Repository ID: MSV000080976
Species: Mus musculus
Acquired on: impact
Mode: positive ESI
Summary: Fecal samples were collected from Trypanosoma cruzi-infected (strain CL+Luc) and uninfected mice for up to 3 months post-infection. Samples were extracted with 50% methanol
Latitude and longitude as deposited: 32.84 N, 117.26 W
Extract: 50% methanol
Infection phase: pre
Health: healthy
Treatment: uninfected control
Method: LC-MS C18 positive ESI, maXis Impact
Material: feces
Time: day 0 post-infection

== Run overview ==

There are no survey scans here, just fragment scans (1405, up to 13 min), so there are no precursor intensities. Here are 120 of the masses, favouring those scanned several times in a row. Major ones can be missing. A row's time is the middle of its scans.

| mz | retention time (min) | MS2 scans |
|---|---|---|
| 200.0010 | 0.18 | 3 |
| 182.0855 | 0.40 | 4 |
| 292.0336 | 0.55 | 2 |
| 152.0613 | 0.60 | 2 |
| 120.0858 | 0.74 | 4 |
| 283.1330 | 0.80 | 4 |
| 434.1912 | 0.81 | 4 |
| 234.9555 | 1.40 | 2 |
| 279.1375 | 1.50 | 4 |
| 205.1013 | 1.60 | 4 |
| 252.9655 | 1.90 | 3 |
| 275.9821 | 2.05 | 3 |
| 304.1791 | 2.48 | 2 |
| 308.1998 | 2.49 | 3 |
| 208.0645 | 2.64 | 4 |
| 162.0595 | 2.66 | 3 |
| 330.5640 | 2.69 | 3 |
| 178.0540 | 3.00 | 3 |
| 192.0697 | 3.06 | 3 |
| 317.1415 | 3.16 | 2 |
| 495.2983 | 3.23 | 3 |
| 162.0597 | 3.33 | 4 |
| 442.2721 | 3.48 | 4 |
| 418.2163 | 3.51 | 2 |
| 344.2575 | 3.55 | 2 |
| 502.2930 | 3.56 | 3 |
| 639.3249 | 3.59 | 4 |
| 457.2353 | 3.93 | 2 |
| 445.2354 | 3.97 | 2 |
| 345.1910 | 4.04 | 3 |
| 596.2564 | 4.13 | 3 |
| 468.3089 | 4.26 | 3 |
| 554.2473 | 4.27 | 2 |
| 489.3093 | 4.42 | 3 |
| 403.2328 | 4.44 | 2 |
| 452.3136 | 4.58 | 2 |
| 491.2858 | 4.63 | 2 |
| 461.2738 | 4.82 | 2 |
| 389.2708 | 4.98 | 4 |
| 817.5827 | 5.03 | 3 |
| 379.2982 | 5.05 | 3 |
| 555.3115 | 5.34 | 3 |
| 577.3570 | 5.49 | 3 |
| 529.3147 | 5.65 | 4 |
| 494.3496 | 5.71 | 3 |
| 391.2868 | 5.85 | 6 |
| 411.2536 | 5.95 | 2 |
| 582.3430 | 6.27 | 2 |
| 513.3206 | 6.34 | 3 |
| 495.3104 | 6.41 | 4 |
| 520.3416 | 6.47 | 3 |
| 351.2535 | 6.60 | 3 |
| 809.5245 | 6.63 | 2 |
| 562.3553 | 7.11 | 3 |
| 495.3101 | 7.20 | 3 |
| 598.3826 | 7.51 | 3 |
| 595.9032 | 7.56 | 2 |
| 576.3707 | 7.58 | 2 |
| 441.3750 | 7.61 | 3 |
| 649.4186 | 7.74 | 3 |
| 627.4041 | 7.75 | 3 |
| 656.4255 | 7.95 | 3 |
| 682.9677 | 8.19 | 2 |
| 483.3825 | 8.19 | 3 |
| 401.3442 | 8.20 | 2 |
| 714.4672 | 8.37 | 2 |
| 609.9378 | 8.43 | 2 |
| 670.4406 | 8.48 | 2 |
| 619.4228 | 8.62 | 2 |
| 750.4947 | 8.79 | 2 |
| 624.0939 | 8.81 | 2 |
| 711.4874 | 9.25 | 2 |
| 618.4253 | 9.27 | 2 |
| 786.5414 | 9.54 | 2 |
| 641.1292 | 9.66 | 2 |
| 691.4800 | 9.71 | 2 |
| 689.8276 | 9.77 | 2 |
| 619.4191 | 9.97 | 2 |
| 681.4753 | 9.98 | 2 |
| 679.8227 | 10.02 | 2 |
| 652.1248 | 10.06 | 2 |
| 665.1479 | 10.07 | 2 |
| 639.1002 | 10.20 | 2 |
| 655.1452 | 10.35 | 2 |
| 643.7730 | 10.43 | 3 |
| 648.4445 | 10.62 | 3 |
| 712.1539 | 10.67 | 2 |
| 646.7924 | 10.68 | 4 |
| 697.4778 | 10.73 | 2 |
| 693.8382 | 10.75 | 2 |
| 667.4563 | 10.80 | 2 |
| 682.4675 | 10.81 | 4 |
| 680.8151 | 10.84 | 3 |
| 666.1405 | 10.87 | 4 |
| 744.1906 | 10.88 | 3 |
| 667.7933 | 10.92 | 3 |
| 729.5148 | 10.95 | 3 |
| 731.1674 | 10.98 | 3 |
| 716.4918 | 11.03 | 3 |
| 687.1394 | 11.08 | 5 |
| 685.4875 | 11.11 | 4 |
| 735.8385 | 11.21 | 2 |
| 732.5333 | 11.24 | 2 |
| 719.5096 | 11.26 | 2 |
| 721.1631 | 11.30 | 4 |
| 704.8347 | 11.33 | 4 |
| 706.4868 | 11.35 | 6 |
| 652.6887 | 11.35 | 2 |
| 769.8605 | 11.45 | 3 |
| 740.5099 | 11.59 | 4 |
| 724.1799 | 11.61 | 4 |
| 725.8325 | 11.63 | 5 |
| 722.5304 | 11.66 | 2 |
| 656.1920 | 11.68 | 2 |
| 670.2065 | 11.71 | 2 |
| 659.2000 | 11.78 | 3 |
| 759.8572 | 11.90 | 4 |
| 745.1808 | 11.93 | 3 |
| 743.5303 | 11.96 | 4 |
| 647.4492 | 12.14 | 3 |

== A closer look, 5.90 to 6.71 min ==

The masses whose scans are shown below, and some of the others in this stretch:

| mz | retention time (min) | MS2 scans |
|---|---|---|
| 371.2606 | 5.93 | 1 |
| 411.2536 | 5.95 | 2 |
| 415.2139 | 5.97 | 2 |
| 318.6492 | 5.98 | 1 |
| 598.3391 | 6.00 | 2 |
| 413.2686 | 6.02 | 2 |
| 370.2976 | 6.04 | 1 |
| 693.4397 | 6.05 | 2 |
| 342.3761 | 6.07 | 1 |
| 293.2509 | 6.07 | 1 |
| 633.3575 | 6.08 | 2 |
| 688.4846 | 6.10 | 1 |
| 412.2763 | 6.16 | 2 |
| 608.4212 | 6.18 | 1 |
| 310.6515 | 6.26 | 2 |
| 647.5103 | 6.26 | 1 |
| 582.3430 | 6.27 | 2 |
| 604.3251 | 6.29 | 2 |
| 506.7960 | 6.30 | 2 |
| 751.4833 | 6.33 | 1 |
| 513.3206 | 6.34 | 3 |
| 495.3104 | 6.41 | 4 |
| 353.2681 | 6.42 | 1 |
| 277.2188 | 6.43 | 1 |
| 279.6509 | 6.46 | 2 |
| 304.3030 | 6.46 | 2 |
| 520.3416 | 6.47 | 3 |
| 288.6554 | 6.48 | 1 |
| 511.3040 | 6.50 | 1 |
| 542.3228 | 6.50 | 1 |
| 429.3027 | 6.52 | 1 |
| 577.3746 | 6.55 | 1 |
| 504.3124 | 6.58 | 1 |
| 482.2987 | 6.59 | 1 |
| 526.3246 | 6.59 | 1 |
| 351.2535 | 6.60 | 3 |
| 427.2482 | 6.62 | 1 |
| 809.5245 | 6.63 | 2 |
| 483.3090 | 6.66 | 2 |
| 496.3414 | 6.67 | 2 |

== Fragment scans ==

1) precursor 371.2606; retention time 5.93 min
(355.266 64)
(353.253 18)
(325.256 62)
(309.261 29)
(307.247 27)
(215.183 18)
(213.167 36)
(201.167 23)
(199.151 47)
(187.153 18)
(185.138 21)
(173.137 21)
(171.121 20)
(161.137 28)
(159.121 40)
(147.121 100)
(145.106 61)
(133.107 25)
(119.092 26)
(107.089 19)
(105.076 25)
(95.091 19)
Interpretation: Ion formula probably C24H35O3+. This scan alone may not settle the call. Some main peaks are unassigned, so the spectrum may be mixed.

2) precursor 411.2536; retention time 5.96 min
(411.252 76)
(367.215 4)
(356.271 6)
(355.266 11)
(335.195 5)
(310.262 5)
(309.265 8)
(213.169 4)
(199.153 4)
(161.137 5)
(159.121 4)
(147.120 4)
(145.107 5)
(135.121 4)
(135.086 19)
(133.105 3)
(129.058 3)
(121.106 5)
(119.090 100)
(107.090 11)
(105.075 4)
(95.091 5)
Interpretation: Ion formula probably C24H36NaO4+. This scan alone may not settle the call. Some main peaks are unassigned, so the spectrum may be mixed.

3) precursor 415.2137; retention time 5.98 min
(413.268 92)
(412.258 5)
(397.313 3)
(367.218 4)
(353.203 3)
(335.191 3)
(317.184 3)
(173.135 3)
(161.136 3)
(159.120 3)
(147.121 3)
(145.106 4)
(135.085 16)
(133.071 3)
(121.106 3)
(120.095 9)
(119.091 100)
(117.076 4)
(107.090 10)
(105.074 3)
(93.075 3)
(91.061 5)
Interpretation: Ion formula probably C24H31O6+.

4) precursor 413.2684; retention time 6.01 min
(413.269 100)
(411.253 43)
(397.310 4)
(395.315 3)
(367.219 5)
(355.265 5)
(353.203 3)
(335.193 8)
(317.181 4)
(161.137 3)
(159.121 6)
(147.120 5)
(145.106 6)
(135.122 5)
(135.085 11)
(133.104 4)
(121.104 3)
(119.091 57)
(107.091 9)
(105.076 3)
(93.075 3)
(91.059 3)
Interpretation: Likely formula C24H38O4 ([M+Na]+, ion C24H38NaO4+).

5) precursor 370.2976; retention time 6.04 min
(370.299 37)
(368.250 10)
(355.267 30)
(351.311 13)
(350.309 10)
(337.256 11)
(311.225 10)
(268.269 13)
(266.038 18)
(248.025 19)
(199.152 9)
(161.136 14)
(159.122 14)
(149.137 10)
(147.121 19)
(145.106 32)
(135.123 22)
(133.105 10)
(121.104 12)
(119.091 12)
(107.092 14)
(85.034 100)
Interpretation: Ion formula probably C21H40NO4+. Some main peaks are unassigned, so the spectrum may be mixed.

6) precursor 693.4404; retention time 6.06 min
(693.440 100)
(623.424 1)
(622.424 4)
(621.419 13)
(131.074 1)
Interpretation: Likely formula C33H66O13 ([M+Na]+, ion C33H66NaO13+). This ion alone may not settle the call.

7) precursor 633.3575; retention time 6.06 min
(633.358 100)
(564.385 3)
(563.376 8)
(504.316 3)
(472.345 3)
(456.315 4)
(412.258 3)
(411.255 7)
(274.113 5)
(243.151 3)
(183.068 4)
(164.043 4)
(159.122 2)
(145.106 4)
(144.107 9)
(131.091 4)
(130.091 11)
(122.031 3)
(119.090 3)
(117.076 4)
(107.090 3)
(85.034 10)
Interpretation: Mass differences fit C5H7NO3 to 504.316. No formula scored well. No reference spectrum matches.

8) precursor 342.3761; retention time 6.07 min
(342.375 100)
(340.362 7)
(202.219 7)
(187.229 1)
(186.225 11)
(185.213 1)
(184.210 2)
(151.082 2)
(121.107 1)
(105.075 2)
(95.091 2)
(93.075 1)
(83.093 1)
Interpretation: Likely formula C22H48NO ([M]+, ion C22H48NO+).

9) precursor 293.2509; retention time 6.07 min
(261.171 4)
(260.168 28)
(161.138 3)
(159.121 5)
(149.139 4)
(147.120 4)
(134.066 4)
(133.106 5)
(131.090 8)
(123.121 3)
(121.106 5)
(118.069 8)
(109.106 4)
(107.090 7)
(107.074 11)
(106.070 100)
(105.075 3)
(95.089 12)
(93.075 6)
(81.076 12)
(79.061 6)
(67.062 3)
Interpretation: Ion formula probably C19H33O2+. This scan alone may not settle the call. Some main peaks are unassigned, so the spectrum may be mixed.

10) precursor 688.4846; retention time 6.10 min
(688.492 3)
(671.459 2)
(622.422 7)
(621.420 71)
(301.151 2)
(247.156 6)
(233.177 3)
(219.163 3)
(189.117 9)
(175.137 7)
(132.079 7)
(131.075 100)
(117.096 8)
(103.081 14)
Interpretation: Elutes with scan 6, and together they fit one molecule, C33H66O13, as [M+Na]+ there and [M+NH4]+ here. The ion is then C33H70NO13+.
Assigned peaks: 247.156 = C12H23O5+; 621.420 = C32H61O11+; 688.492 = C33H70NO13+ (precursor)

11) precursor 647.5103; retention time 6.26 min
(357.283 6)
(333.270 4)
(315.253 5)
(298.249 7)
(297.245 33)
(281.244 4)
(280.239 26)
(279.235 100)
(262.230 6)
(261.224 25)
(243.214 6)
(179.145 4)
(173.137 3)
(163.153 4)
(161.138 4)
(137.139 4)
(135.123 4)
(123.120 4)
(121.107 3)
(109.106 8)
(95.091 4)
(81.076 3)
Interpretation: Ion formula probably C36H71O9+.
Assigned peaks: 179.145 = C12H19O+; 243.214 = C18H27+; 261.224 = C18H29O+; 279.235 = C18H31O2+; 297.245 = C18H33O3+; 315.253 = C18H35O4+

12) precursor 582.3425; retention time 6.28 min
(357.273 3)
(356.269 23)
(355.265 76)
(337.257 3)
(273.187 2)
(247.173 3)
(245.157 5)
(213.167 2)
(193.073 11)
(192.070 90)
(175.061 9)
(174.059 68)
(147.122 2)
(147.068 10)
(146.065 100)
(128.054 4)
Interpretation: Composition C34H48NO7+; not identified further. This scan alone may not settle the call.

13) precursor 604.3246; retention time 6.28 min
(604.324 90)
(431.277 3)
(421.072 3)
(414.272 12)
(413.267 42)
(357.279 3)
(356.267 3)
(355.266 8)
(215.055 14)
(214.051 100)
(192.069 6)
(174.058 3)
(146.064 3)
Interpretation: Ion formula probably C34H47NNaO7+.
Structure candidates for C34H47NO7 [M+Na]+, most likely first: CC(CCC(=O)O)C1CCC2C3C(O)CC4CC(OC(=O)CC5C(=O)Nc6ccccc65)CCC4(C)C3CC(O)C12C (in silico): 23%; not listed: 77%
Assigned peaks: 214.051 = C12H8NO3+; 604.324 = C34H47NNaO7+ (precursor)

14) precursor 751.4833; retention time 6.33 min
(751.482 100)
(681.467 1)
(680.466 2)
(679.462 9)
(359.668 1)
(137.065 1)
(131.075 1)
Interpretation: Ion formula probably C36H72NaO14+. This ion alone may not settle the call.

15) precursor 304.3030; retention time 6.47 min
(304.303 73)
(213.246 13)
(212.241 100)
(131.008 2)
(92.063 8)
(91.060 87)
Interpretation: Ion formula probably C21H38N+. This scan alone may not settle the call. Some main peaks are unassigned, so the spectrum may be mixed.

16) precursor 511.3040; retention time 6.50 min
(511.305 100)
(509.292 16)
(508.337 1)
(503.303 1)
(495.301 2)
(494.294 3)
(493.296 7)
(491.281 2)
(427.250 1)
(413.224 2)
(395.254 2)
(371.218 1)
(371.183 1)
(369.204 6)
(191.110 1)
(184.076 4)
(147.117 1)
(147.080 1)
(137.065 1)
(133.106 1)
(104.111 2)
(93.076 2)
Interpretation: Likely formula C29H44O6 ([M+Na]+, ion C29H44NaO6+).

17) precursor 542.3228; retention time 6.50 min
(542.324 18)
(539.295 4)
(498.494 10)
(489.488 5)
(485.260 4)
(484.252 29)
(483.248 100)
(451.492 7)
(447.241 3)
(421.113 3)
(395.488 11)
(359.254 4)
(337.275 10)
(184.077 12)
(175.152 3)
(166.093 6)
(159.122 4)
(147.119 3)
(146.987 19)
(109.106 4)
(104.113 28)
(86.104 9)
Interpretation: Ion formula probably C26H50NNaO7P+. Class: Glycerophospholipids.
Assigned peaks: 184.077 = C12H10NO+; 483.248 = C23H41NaO7P+ (C3H9N lost); 542.324 = C26H50NNaO7P+ (precursor)

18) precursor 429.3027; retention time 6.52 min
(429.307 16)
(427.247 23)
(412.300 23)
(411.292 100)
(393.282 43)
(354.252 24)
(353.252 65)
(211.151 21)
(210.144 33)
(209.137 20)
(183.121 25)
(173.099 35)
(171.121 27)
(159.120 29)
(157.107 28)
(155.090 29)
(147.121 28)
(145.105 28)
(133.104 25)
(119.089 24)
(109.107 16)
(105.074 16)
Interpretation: Ion formula probably C27H41O4+. This scan alone may not settle the call. Some main peaks are unassigned, so the spectrum may be mixed.

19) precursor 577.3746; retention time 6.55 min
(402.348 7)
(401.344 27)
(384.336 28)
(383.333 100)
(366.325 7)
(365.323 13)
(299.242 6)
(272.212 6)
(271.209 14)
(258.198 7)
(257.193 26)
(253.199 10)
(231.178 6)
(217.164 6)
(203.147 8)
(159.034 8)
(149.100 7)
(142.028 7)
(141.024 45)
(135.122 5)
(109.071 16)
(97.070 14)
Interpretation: Likely formula C33H52O8 ([M+H]+, ion C33H53O8+). Class: Steroids and steroid derivatives.
Assigned peaks: 257.193 = C18H25O+; 271.209 = C19H27O+; 365.323 = C27H41+; 383.333 = C27H43O+; 401.344 = C27H45O2+

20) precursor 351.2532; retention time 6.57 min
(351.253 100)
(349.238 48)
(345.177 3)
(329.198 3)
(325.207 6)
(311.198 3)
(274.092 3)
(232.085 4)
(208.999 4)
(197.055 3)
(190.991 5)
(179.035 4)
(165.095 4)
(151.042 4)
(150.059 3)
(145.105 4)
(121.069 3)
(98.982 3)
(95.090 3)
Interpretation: Composition C19H36NaO4+; not identified further. This ion alone may not settle the call.

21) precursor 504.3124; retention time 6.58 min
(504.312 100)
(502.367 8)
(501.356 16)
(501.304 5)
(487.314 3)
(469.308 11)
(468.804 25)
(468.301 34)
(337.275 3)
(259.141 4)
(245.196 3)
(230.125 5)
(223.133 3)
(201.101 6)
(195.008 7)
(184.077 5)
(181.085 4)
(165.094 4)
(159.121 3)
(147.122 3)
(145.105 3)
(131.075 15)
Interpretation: Ion formula probably C25H47NO7P+. May be an in-source fragment.

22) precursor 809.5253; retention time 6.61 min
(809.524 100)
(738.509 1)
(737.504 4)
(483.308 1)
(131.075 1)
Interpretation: Likely formula C39H78O15 ([M+Na]+, ion C39H78NaO15+). This ion alone may not settle the call.

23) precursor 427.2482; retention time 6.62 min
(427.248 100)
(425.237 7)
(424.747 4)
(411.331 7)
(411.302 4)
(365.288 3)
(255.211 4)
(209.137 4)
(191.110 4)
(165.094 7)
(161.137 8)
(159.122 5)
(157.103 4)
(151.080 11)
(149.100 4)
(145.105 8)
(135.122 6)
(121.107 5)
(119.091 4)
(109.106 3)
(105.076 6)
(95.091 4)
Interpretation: Ion formula probably C24H36NaO5+. This scan alone may not settle the call.

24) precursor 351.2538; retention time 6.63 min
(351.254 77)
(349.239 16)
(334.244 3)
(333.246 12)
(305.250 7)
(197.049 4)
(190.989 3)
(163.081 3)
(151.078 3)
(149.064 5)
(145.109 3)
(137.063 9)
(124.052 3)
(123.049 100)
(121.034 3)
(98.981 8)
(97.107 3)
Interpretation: Ion formula probably C19H36NaO4+. This ion alone may not settle the call. Some main peaks are unassigned, so the spectrum may be mixed.

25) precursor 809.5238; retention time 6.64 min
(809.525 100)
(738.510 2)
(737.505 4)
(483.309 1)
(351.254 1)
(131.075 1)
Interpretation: Likely formula C39H78O15 ([M+Na]+, ion C39H78NaO15+). This ion alone may not settle the call.

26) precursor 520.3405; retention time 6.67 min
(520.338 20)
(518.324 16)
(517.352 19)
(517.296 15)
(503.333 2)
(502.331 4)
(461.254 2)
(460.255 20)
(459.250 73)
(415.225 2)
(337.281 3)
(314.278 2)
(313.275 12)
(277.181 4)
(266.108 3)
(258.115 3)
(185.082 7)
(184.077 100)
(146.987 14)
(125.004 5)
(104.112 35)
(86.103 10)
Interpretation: Tentatively the lipid LPC 18:2 (C26H50NO7P, [M+H]+).

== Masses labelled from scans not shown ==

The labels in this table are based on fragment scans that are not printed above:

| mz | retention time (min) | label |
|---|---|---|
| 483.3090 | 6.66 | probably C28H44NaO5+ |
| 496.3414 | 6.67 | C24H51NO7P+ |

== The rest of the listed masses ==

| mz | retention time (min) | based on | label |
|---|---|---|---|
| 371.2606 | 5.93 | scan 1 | tentatively C24H35O3+ (the spectrum may be mixed) |
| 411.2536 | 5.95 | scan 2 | tentatively C24H36NaO4+ (the spectrum may be mixed) |
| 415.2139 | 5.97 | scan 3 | tentatively C24H31O6+ |
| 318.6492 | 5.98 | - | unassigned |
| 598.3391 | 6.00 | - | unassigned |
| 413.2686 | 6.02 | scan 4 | probably C24H38O4 [M+Na]+ |
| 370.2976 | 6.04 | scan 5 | tentatively C21H40NO4+ (the spectrum may be mixed) |
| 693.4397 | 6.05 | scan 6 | probably C33H66O13 [M+Na]+ |
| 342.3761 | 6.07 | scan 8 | probably C22H48NO [M]+ |
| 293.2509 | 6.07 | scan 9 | tentatively C19H33O2+ (the spectrum may be mixed) |
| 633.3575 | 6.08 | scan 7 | unassigned |
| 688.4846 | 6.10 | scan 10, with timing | probably [M+NH4]+ of the molecule that gives 693.4397 (C33H66O13) |
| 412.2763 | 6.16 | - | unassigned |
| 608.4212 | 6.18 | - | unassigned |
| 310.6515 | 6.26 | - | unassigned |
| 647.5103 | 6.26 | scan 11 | tentatively C36H71O9+ |
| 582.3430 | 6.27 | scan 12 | probably C34H48NO7+ |
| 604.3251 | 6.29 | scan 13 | tentatively C34H47NNaO7+ |
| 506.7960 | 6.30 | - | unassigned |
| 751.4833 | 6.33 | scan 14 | tentatively C36H72NaO14+ |
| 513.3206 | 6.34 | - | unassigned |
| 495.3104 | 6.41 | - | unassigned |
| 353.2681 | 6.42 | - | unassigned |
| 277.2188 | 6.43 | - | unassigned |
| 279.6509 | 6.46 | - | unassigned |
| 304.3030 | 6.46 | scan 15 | tentatively C21H38N+ (the spectrum may be mixed) |
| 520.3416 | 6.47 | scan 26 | tentatively LPC 18:2, C26H50NO7P [M+H]+ |
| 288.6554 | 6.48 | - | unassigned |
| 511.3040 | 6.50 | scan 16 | probably C29H44O6 [M+Na]+ |
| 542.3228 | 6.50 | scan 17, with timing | probably [M+Na]+ of the molecule that gives 520.3416 (tentatively LPC 18:2) |
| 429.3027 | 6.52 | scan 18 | tentatively C27H41O4+ (the spectrum may be mixed) |
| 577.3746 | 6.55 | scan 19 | probably C33H52O8 [M+H]+ |
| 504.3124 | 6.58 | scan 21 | tentatively C25H47NO7P+ |
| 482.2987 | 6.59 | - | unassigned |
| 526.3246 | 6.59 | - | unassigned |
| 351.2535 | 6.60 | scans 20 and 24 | probably C19H36NaO4+ |
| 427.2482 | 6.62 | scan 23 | tentatively C24H36NaO5+ |
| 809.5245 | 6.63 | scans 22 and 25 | probably C39H78O15 [M+Na]+ |

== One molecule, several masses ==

- At 6.05 min, 2 masses probably come from one molecule, C33H66O13: 693.4397 [M+Na]+ and 688.4846 [M+NH4]+.
- At 6.47 min, 2 masses probably come from one molecule, tentatively LPC 18:2 (C26H50NO7P): 520.3416 [M+H]+ and 542.3228 [M+Na]+.